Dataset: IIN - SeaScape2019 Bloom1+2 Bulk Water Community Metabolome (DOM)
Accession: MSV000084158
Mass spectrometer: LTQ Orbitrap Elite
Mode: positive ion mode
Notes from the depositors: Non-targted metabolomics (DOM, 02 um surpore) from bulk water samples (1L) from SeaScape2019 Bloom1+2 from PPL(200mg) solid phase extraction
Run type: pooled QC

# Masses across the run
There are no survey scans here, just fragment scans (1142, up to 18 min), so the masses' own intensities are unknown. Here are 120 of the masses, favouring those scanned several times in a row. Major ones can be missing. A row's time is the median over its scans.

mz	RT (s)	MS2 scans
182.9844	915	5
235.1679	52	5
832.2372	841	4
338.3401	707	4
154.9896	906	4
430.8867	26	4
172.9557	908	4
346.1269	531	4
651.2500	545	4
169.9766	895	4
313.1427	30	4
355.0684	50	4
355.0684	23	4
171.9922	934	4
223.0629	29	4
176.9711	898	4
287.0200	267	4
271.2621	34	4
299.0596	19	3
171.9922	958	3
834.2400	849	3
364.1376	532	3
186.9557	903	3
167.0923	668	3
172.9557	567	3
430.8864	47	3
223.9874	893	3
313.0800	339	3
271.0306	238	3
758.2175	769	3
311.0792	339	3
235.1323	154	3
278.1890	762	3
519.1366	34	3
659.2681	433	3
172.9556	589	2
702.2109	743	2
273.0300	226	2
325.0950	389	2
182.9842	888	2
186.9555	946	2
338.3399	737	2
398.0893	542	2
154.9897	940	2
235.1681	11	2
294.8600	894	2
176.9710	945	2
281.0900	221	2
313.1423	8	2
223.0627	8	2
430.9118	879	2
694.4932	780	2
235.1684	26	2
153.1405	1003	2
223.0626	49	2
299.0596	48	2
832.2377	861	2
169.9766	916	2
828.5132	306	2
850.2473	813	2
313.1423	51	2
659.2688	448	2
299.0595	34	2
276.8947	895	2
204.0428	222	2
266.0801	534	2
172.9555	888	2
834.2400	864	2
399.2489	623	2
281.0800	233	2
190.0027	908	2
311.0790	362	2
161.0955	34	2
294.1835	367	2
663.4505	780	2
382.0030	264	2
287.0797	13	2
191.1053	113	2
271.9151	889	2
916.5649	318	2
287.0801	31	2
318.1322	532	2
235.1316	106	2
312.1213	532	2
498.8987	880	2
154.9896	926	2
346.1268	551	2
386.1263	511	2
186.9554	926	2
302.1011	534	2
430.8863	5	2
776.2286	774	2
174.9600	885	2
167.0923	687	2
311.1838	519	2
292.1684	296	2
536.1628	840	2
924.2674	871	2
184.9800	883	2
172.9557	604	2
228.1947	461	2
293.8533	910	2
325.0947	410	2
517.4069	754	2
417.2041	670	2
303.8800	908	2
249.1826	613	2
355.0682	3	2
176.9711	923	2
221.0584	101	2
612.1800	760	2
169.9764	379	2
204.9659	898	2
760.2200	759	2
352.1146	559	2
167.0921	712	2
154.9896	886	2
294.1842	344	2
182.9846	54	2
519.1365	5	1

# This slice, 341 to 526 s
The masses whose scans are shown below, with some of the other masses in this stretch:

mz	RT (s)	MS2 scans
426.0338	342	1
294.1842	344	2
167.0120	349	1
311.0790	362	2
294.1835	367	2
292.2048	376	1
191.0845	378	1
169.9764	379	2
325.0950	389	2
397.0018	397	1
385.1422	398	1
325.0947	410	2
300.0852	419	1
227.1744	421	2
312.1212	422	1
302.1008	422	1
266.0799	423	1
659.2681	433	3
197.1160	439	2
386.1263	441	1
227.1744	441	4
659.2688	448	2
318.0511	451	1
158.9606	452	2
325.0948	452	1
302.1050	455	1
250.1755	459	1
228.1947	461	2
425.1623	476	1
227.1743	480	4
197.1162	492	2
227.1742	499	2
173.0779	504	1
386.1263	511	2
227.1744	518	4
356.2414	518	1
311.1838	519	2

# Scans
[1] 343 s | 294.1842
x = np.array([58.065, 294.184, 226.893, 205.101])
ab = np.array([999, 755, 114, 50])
Best ion formula, uncertain: C20H24NO+. Confidence 0.61.
Peak formulas, by exact mass: 58.065: C3H8N+; 205.101: C16H13+ (loss of C4H11NO); 294.184: C20H24NO+ precursor

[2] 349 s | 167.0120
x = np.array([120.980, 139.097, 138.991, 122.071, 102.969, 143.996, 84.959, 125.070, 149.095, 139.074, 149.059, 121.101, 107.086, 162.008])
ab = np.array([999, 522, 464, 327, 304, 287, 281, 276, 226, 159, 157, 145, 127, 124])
No formula scored well. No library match.

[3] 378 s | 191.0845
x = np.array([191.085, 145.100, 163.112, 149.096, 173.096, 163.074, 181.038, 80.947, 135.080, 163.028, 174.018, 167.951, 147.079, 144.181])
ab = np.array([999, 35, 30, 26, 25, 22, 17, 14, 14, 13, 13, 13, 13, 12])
No formula scored well. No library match.

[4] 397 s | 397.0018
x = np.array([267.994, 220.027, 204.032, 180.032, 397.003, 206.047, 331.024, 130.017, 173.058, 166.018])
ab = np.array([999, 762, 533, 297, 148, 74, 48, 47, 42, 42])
Ion C14H11Cl2N6O2S+, likely [M+H]+ of C14H10Cl2N6O2S; structure open. Confidence 0.76. Class: Benzene and substituted derivatives.
Peak formulas, by exact mass: 180.032: C8H7ClN3+; 206.047: C10H9ClN3+ (loss of C4H2ClN3O2S); 220.027: C10H7ClN3O+ (loss of C4H4ClN3OS); 267.994: C10H7ClN3O2S+ (loss of C4H4ClN3); 331.024: C14H9Cl2N6+ (loss of H2O2S); 397.003: C14H11Cl2N6O2S+ precursor

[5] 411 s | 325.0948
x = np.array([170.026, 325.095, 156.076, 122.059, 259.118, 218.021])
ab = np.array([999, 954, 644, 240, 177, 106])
Ion C13H17N4O4S+, likely [M+H]+ of C13H16N4O4S; structure open. Confidence 0.97. Class: Benzene and substituted derivatives.
Possible structures for C13H16N4O4S [M+H]+ (probability): 0.15 CNc1ccc(S(=O)(=O)Nc2cc(OC)nc(OC)n2)cc1 (in silico); 0.85 something else
Peak formulas, by exact mass: 122.059: C7H8NO+; 156.076: C6H10N3O2+ (loss of C7H7NO2S); 170.026: C7H8NO2S+ (loss of C6H9N3O2); 218.021: C6H8N3O4S+ (loss of C7H9N); 259.118: C13H15N4O2+ (loss of H2O2S); 325.095: C13H17N4O4S+ precursor

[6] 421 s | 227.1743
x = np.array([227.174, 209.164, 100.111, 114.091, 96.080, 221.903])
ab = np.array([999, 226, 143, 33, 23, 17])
The ion is C12H23N2O2+. Confidence 0.99.
Peak formulas, by exact mass: 96.080: C6H10N+ (loss of C6H13NO2); 100.111: C6H14N+ (loss of C6H9NO2); 114.091: C6H12NO+ (loss of C6H11NO); 209.164: C12H21N2O+ (loss of H2O); 227.174: C12H23N2O2+ precursor

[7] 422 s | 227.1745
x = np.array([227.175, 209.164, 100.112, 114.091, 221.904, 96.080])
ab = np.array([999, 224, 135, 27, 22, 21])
The ion is C12H23N2O2+. Confidence 0.99.
Peak formulas, by exact mass: 96.080: C6H10N+ (loss of C6H13NO2); 100.112: C6H14N+ (loss of C6H9NO2); 114.091: C6H12NO+ (loss of C6H11NO); 209.164: C12H21N2O+ (loss of H2O); 227.175: C12H23N2O2+ precursor

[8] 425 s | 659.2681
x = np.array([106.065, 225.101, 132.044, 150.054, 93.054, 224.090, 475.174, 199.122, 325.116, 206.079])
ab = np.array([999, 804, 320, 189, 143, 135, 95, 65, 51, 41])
Ion C35H39N4O9+, likely [M+H]+ of C35H38N4O9; structure open. Confidence 0.91. Class: Benzene and substituted derivatives.
Possible structures for C35H38N4O9 [M+H]+ (probability): 0.20 O=C(Nc1ccc(Cc2ccc(NC(=O)OCC(O)CO)cc2)cc1)Nc1ccc(Cc2ccc(NC(=O)OCC(O)CO)cc2)cc1 (in silico); 0.80 something else
Peak formulas, by exact mass: 93.054: C3H9O3+; 106.065: C7H8N+; 132.044: C8H6NO+; 150.054: C8H8NO2+; 199.122: C13H15N2+; 224.090: C11H14NO4+; 225.101: C14H13N2O+; 325.116: C18H17N2O4+; 475.174: C28H27O7+ (loss of C7H12N4O2)

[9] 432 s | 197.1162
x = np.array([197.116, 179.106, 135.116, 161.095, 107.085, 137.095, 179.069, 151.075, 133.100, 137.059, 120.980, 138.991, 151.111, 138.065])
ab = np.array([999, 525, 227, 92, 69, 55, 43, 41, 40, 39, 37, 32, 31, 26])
[M+H]+ of C11H16O3. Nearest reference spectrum Loliolide, CC12CC(O)CC(C)(C)C1=CC(=O)O2; the fit is partial, so an isomer is as likely. Belongs to Organoheterocyclic compounds / Benzofurans.
Peak formulas, by exact mass: 107.085: C8H11+ (loss of C3H6O3); 133.100: C10H13+ (loss of CH2O2 + H2O); 135.116: C10H15+ (loss of CH2O3); 137.059: C8H9O2+ (loss of C3H8O); 137.095: C9H13O+ (loss of C2H4O2); 151.075: C9H11O2+ (loss of C2H6O); 151.111: C10H15O+ (loss of CH2O2); 161.095: C11H13O+ (loss of 2 H2O); 179.106: C11H15O2+ (loss of H2O); 197.116: C11H17O3+ precursor

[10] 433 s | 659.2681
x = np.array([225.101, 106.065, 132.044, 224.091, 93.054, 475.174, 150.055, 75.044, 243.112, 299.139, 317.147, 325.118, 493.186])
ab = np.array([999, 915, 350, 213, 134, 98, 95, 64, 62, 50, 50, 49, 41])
Ion C35H39N4O9+, likely [M+H]+ of C35H38N4O9; structure open. Confidence 0.90. Class: Benzene and substituted derivatives.
Possible structures for C35H38N4O9 [M+H]+ (probability): 0.20 O=C(Nc1ccc(Cc2ccc(NC(=O)OCC(O)CO)cc2)cc1)Nc1ccc(Cc2ccc(NC(=O)OCC(O)CO)cc2)cc1 (in silico); 0.80 something else
Peak formulas, by exact mass: 75.044: C3H7O2+; 93.054: C3H9O3+; 106.065: C7H8N+; 132.044: C8H6NO+; 150.055: C8H8NO2+; 224.091: C11H14NO4+; 225.101: C14H13N2O+; 243.112: C14H15N2O2+; 325.118: C18H17N2O4+; 475.174: C28H27O7+ (loss of C7H12N4O2); 493.186: C29H25N4O4+ (loss of C6H14O5)

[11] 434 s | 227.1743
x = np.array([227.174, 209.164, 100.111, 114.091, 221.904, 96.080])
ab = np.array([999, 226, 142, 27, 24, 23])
The ion is C12H23N2O2+. Confidence 0.99.
Peak formulas, by exact mass: 96.080: C6H10N+ (loss of C6H13NO2); 100.111: C6H14N+ (loss of C6H9NO2); 114.091: C6H12NO+ (loss of C6H11NO); 209.164: C12H21N2O+ (loss of H2O); 227.174: C12H23N2O2+ precursor

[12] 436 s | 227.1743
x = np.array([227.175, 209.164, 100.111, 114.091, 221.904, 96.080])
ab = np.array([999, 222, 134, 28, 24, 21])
Ion C12H23N2O2+, likely [M+H]+ of C12H22N2O2; structure open. Confidence 0.93.
Possible structures for C12H22N2O2 [M+H]+ (probability): 0.41 1,8-diazacyclotetradeca-7,14-diene-7,14-diol, OC1=NCCCCCC(O)=NCCCCC1; 0.11 1,8-diazacyclotetradecane-2,7-dione, O=C1CCCCC(=O)NCCCCCCN1; 0.06 6-(3,4,5,6-tetrahydro-2H-azepin-7-ylamino)hexanoic acid, O=C(O)CCCCCNC1=NCCCCC1; 0.42 something else
Peak formulas, by exact mass: 96.080: C6H10N+ (loss of C6H13NO2); 100.111: C6H14N+ (loss of C6H9NO2); 114.091: C6H12NO+ (loss of C6H11NO); 209.164: C12H21N2O+ (loss of H2O); 227.175: C12H23N2O2+ precursor

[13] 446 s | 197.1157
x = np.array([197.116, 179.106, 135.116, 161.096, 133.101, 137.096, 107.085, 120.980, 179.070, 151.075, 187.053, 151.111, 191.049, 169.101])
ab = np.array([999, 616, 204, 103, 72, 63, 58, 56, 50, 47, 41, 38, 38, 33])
[M+H]+ of C11H16O3, probably Loliolide, CC1(C)CC(O)CC2(C)OC(=O)C=C12. Confidence 0.86. Class: Benzofurans.
Possible structures for C11H16O3 [M+H]+ (probability): 0.86 Loliolide, CC1(C)CC(O)CC2(C)OC(=O)C=C12; 0.14 something else
Peak formulas, by exact mass: 107.085: C8H11+ (loss of C3H6O3); 133.101: C10H13+ (loss of CH2O2 + H2O); 135.116: C10H15+ (loss of CH2O3); 137.096: C9H13O+ (loss of C2H4O2); 151.075: C9H11O2+ (loss of C2H6O); 151.111: C10H15O+ (loss of CH2O2); 161.096: C11H13O+ (loss of 2 H2O); 179.106: C11H15O2+ (loss of H2O); 197.116: C11H17O3+ precursor

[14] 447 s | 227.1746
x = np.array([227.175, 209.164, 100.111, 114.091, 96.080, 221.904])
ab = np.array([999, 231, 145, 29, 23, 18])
Ion C12H23N2O2+, likely [M+H]+ of C12H22N2O2; structure open. Confidence 0.93.
Possible structures for C12H22N2O2 [M+H]+ (probability): 0.41 1,8-diazacyclotetradeca-7,14-diene-7,14-diol, OC1=NCCCCCC(O)=NCCCCC1; 0.11 1,8-diazacyclotetradecane-2,7-dione, O=C1CCCCC(=O)NCCCCCCN1; 0.06 6-(3,4,5,6-tetrahydro-2H-azepin-7-ylamino)hexanoic acid, O=C(O)CCCCCNC1=NCCCCC1; 0.42 something else
Peak formulas, by exact mass: 96.080: C6H10N+ (loss of C6H13NO2); 100.111: C6H14N+ (loss of C6H9NO2); 114.091: C6H12NO+ (loss of C6H11NO); 209.164: C12H21N2O+ (loss of H2O); 227.175: C12H23N2O2+ precursor

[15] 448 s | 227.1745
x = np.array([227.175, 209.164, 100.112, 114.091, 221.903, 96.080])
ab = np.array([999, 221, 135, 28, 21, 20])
The ion is C12H23N2O2+. Confidence 0.99.
Peak formulas, by exact mass: 96.080: C6H10N+ (loss of C6H13NO2); 100.112: C6H14N+ (loss of C6H9NO2); 114.091: C6H12NO+ (loss of C6H11NO); 209.164: C12H21N2O+ (loss of H2O); 227.175: C12H23N2O2+ precursor

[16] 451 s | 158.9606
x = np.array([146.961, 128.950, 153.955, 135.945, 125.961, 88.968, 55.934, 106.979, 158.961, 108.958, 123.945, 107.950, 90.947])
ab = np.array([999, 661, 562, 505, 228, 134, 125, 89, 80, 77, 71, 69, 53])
Reads as inorganic or metal-containing ion. Confidence 0.80.

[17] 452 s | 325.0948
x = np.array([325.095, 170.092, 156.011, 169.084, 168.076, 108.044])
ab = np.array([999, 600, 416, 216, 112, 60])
Ion C13H17N4O4S+, likely [M+H]+ of C13H16N4O4S; structure open. Confidence 0.97. Class: Benzene and substituted derivatives.
Possible structures for C13H16N4O4S [M+H]+ (probability): 0.24 COc1cc(N(C)S(=O)(=O)c2ccc(N)cc2)nc(OC)n1; 0.06 COc1cc(OC)nc(N(C)S(=O)(=O)c2ccc(N)cc2)n1; 0.70 something else
Peak formulas, by exact mass: 108.044: C6H6NO+; 156.011: C6H6NO2S+ (loss of C7H11N3O2); 168.076: C7H10N3O2+ (loss of C6H7NO2S); 169.084: C7H11N3O2+•; 170.092: C7H12N3O2+ (loss of C6H5NO2S); 325.095: C13H17N4O4S+ precursor

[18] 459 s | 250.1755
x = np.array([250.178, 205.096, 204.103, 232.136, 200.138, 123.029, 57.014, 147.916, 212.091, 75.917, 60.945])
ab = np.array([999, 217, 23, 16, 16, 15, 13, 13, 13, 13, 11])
The ion is C13H25NNaO2+. Another ion of the same compound would help confirm this.

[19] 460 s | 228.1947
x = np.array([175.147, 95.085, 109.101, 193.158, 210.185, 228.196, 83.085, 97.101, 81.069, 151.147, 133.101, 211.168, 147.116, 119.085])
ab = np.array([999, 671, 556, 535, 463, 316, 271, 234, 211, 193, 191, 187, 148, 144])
The ion is C13H26NO2+. Confidence 1.00. Class: Fatty Acyls.
Peak formulas, by exact mass: 81.069: C6H9+ (loss of C7H17NO2); 83.085: C6H11+ (loss of C7H15NO2); 95.085: C7H11+ (loss of C6H15NO2); 97.101: C7H13+ (loss of C6H13NO2); 109.101: C8H13+ (loss of C5H13NO2); 119.085: C9H11+; 133.101: C10H13+; 147.116: C11H15+; 151.147: C11H19+ (loss of C2H7NO2); 175.147: C13H19+ (loss of 2 H2O + NH3); 193.158: C13H21O+ (loss of H2O + NH3); 210.185: C13H24NO+ (loss of H2O); 211.168: C13H23O2+ (loss of NH3); 228.196: C13H26NO2+ precursor

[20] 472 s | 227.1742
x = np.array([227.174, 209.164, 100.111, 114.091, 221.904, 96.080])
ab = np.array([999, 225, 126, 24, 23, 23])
Ion C12H23N2O2+, likely [M+H]+ of C12H22N2O2; structure open. Confidence 0.93.
Possible structures for C12H22N2O2 [M+H]+ (probability): 0.41 1,8-diazacyclotetradeca-7,14-diene-7,14-diol, OC1=NCCCCCC(O)=NCCCCC1; 0.11 1,8-diazacyclotetradecane-2,7-dione, O=C1CCCCC(=O)NCCCCCCN1; 0.06 6-(3,4,5,6-tetrahydro-2H-azepin-7-ylamino)hexanoic acid, O=C(O)CCCCCNC1=NCCCCC1; 0.42 something else
Peak formulas, by exact mass: 96.080: C6H10N+ (loss of C6H13NO2); 100.111: C6H14N+ (loss of C6H9NO2); 114.091: C6H12NO+ (loss of C6H11NO); 209.164: C12H21N2O+ (loss of H2O); 227.174: C12H23N2O2+ precursor

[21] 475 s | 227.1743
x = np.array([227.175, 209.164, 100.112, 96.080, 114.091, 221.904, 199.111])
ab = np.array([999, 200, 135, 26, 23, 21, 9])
The ion is C12H23N2O2+. Confidence 0.99.
Peak formulas, by exact mass: 96.080: C6H10N+ (loss of C6H13NO2); 100.112: C6H14N+ (loss of C6H9NO2); 114.091: C6H12NO+ (loss of C6H11NO); 209.164: C12H21N2O+ (loss of H2O); 227.175: C12H23N2O2+ precursor

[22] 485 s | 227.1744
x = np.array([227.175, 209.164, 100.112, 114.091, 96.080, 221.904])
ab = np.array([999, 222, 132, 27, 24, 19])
The ion is C12H23N2O2+. Confidence 0.99.
Peak formulas, by exact mass: 96.080: C6H10N+ (loss of C6H13NO2); 100.112: C6H14N+ (loss of C6H9NO2); 114.091: C6H12NO+ (loss of C6H11NO); 209.164: C12H21N2O+ (loss of H2O); 227.175: C12H23N2O2+ precursor

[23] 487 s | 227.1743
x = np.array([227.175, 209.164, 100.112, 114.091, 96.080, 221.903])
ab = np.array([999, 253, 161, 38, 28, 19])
Ion C12H23N2O2+, likely [M+H]+ of C12H22N2O2; structure open. Confidence 0.93.
Possible structures for C12H22N2O2 [M+H]+ (probability): 0.41 1,8-diazacyclotetradeca-7,14-diene-7,14-diol, OC1=NCCCCCC(O)=NCCCCC1; 0.11 1,8-diazacyclotetradecane-2,7-dione, O=C1CCCCC(=O)NCCCCCCN1; 0.06 6-(3,4,5,6-tetrahydro-2H-azepin-7-ylamino)hexanoic acid, O=C(O)CCCCCNC1=NCCCCC1; 0.42 something else
Peak formulas, by exact mass: 96.080: C6H10N+ (loss of C6H13NO2); 100.112: C6H14N+ (loss of C6H9NO2); 114.091: C6H12NO+ (loss of C6H11NO); 209.164: C12H21N2O+ (loss of H2O); 227.175: C12H23N2O2+ precursor

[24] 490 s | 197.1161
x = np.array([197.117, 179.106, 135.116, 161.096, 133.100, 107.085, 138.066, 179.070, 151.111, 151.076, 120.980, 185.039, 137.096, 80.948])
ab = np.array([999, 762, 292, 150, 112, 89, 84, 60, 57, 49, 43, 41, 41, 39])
[M+H]+ of C11H16O3, probably Loliolide, CC1(C)CC(O)CC2(C)OC(=O)C=C12. Confidence 0.85. Class: Benzofurans.
Possible structures for C11H16O3 [M+H]+ (probability): 0.85 Loliolide, CC1(C)CC(O)CC2(C)OC(=O)C=C12; 0.15 something else
Peak formulas, by exact mass: 107.085: C8H11+ (loss of C3H6O3); 133.100: C10H13+ (loss of CH2O2 + H2O); 135.116: C10H15+ (loss of CH2O3); 137.096: C9H13O+ (loss of C2H4O2); 151.076: C9H11O2+ (loss of C2H6O); 151.111: C10H15O+ (loss of CH2O2); 161.096: C11H13O+ (loss of 2 H2O); 179.106: C11H15O2+ (loss of H2O); 197.117: C11H17O3+ precursor

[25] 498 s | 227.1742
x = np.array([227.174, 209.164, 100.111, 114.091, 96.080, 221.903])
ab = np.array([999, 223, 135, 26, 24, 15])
The ion is C12H23N2O2+. Confidence 0.99.
Peak formulas, by exact mass: 96.080: C6H10N+ (loss of C6H13NO2); 100.111: C6H14N+ (loss of C6H9NO2); 114.091: C6H12NO+ (loss of C6H11NO); 209.164: C12H21N2O+ (loss of H2O); 227.174: C12H23N2O2+ precursor

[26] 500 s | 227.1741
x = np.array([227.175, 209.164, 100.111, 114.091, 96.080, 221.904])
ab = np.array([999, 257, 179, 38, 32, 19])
Ion C12H23N2O2+, likely [M+H]+ of C12H22N2O2; structure open. Confidence 0.93.
Possible structures for C12H22N2O2 [M+H]+ (probability): 0.41 1,8-diazacyclotetradeca-7,14-diene-7,14-diol, OC1=NCCCCCC(O)=NCCCCC1; 0.11 1,8-diazacyclotetradecane-2,7-dione, O=C1CCCCC(=O)NCCCCCCN1; 0.06 6-(3,4,5,6-tetrahydro-2H-azepin-7-ylamino)hexanoic acid, O=C(O)CCCCCNC1=NCCCCC1; 0.42 something else
Peak formulas, by exact mass: 96.080: C6H10N+ (loss of C6H13NO2); 100.111: C6H14N+ (loss of C6H9NO2); 114.091: C6H12NO+ (loss of C6H11NO); 209.164: C12H21N2O+ (loss of H2O); 227.175: C12H23N2O2+ precursor

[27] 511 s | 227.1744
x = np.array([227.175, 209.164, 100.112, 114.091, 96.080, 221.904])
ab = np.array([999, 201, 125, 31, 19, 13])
Ion C12H23N2O2+, likely [M+H]+ of C12H22N2O2; structure open. Confidence 0.93.
Possible structures for C12H22N2O2 [M+H]+ (probability): 0.41 1,8-diazacyclotetradeca-7,14-diene-7,14-diol, OC1=NCCCCCC(O)=NCCCCC1; 0.11 1,8-diazacyclotetradecane-2,7-dione, O=C1CCCCC(=O)NCCCCCCN1; 0.06 6-(3,4,5,6-tetrahydro-2H-azepin-7-ylamino)hexanoic acid, O=C(O)CCCCCNC1=NCCCCC1; 0.42 something else
Peak formulas, by exact mass: 96.080: C6H10N+ (loss of C6H13NO2); 100.112: C6H14N+ (loss of C6H9NO2); 114.091: C6H12NO+ (loss of C6H11NO); 209.164: C12H21N2O+ (loss of H2O); 227.175: C12H23N2O2+ precursor

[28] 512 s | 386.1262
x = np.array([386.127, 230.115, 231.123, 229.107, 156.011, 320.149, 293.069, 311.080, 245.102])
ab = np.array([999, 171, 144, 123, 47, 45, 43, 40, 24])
Ion C18H20N5O3S+, likely [M+H]+ of C18H19N5O3S; structure open. Confidence 0.98. Class: Benzene and substituted derivatives.
Possible structures for C18H19N5O3S [M+H]+ (probability): 0.11 Nc1ccc(S(=O)(=O)Nc2nc3ccccc3nc2N2CCOCC2)cc1; 0.89 something else
Peak formulas, by exact mass: 156.011: C6H6NO2S+; 229.107: C12H13N4O+ (loss of C6H7NO2S); 230.115: C12H14N4O+•; 231.123: C12H15N4O+ (loss of C6H5NO2S); 245.102: C12H13N4O2+ (loss of C6H7NOS); 293.069: C12H13N4O3S+ (loss of C6H7N); 320.149: C18H18N5O+ (loss of H2O2S); 386.127: C18H20N5O3S+ precursor

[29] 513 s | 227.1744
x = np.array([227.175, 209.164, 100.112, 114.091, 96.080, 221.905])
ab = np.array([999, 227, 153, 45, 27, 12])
The ion is C12H23N2O2+. Confidence 0.99.
Peak formulas, by exact mass: 96.080: C6H10N+ (loss of C6H13NO2); 100.112: C6H14N+ (loss of C6H9NO2); 114.091: C6H12NO+ (loss of C6H11NO); 209.164: C12H21N2O+ (loss of H2O); 227.175: C12H23N2O2+ precursor

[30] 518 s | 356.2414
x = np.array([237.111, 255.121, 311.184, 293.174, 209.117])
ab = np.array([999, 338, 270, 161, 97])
Best ion formula, uncertain: C19H34NO5+. This spectrum alone may not be enough to confirm it.

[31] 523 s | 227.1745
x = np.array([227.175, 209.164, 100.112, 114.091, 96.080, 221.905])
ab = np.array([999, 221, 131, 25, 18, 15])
Ion C12H23N2O2+, likely [M+H]+ of C12H22N2O2; structure open. Confidence 0.93.
Possible structures for C12H22N2O2 [M+H]+ (probability): 0.41 1,8-diazacyclotetradeca-7,14-diene-7,14-diol, OC1=NCCCCCC(O)=NCCCCC1; 0.11 1,8-diazacyclotetradecane-2,7-dione, O=C1CCCCC(=O)NCCCCCCN1; 0.06 6-(3,4,5,6-tetrahydro-2H-azepin-7-ylamino)hexanoic acid, O=C(O)CCCCCNC1=NCCCCC1; 0.42 something else
Peak formulas, by exact mass: 96.080: C6H10N+ (loss of C6H13NO2); 100.112: C6H14N+ (loss of C6H9NO2); 114.091: C6H12NO+ (loss of C6H11NO); 209.164: C12H21N2O+ (loss of H2O); 227.175: C12H23N2O2+ precursor

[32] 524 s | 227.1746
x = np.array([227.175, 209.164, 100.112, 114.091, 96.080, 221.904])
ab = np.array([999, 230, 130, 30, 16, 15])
The ion is C12H23N2O2+. Confidence 0.99.
Peak formulas, by exact mass: 96.080: C6H10N+ (loss of C6H13NO2); 100.112: C6H14N+ (loss of C6H9NO2); 114.091: C6H12NO+ (loss of C6H11NO); 209.164: C12H21N2O+ (loss of H2O); 227.175: C12H23N2O2+ precursor

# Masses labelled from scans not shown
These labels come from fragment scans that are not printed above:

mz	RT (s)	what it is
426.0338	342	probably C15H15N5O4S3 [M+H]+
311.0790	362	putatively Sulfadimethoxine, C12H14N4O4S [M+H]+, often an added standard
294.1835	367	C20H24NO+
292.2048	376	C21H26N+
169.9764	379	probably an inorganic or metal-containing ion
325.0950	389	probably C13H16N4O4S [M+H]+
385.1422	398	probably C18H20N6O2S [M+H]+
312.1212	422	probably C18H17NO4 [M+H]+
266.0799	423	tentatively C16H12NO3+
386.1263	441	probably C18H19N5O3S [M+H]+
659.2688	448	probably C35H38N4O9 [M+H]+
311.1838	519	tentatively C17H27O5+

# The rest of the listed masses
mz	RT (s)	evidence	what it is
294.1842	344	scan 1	tentatively C20H24NO+
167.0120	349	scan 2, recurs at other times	unlabelled (perhaps background, or a peak's tail)
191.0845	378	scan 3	unlabelled
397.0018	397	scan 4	probably C14H10Cl2N6O2S [M+H]+
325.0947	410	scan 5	probably C13H16N4O4S [M+H]+
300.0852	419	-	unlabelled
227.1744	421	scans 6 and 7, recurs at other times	C12H23N2O2+ (perhaps background, or a peak's tail)
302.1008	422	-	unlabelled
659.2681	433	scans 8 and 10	probably C35H38N4O9 [M+H]+
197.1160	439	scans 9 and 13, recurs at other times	likely Loliolide, C11H16O3 [M+H]+ (perhaps background, or a peak's tail)
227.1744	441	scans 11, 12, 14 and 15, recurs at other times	probably C12H22N2O2 [M+H]+ (perhaps background, or a peak's tail)
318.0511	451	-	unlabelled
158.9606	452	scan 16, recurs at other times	probably an inorganic or metal-containing ion (perhaps background, or a peak's tail)
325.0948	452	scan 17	probably C13H16N4O4S [M+H]+
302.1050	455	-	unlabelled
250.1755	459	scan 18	probably C13H25NNaO2+
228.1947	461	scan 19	C13H26NO2+
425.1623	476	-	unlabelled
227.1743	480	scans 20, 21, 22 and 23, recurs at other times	probably C12H22N2O2 [M+H]+ (perhaps background, or a peak's tail)
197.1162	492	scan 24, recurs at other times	likely Loliolide, C11H16O3 [M+H]+ (perhaps background, or a peak's tail)
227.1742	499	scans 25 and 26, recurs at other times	probably C12H22N2O2 [M+H]+ (perhaps background, or a peak's tail)
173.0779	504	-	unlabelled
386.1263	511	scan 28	probably C18H19N5O3S [M+H]+
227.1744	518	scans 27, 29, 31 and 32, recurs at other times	probably C12H22N2O2 [M+H]+ (perhaps background, or a peak's tail)
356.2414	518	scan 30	tentatively C19H34NO5+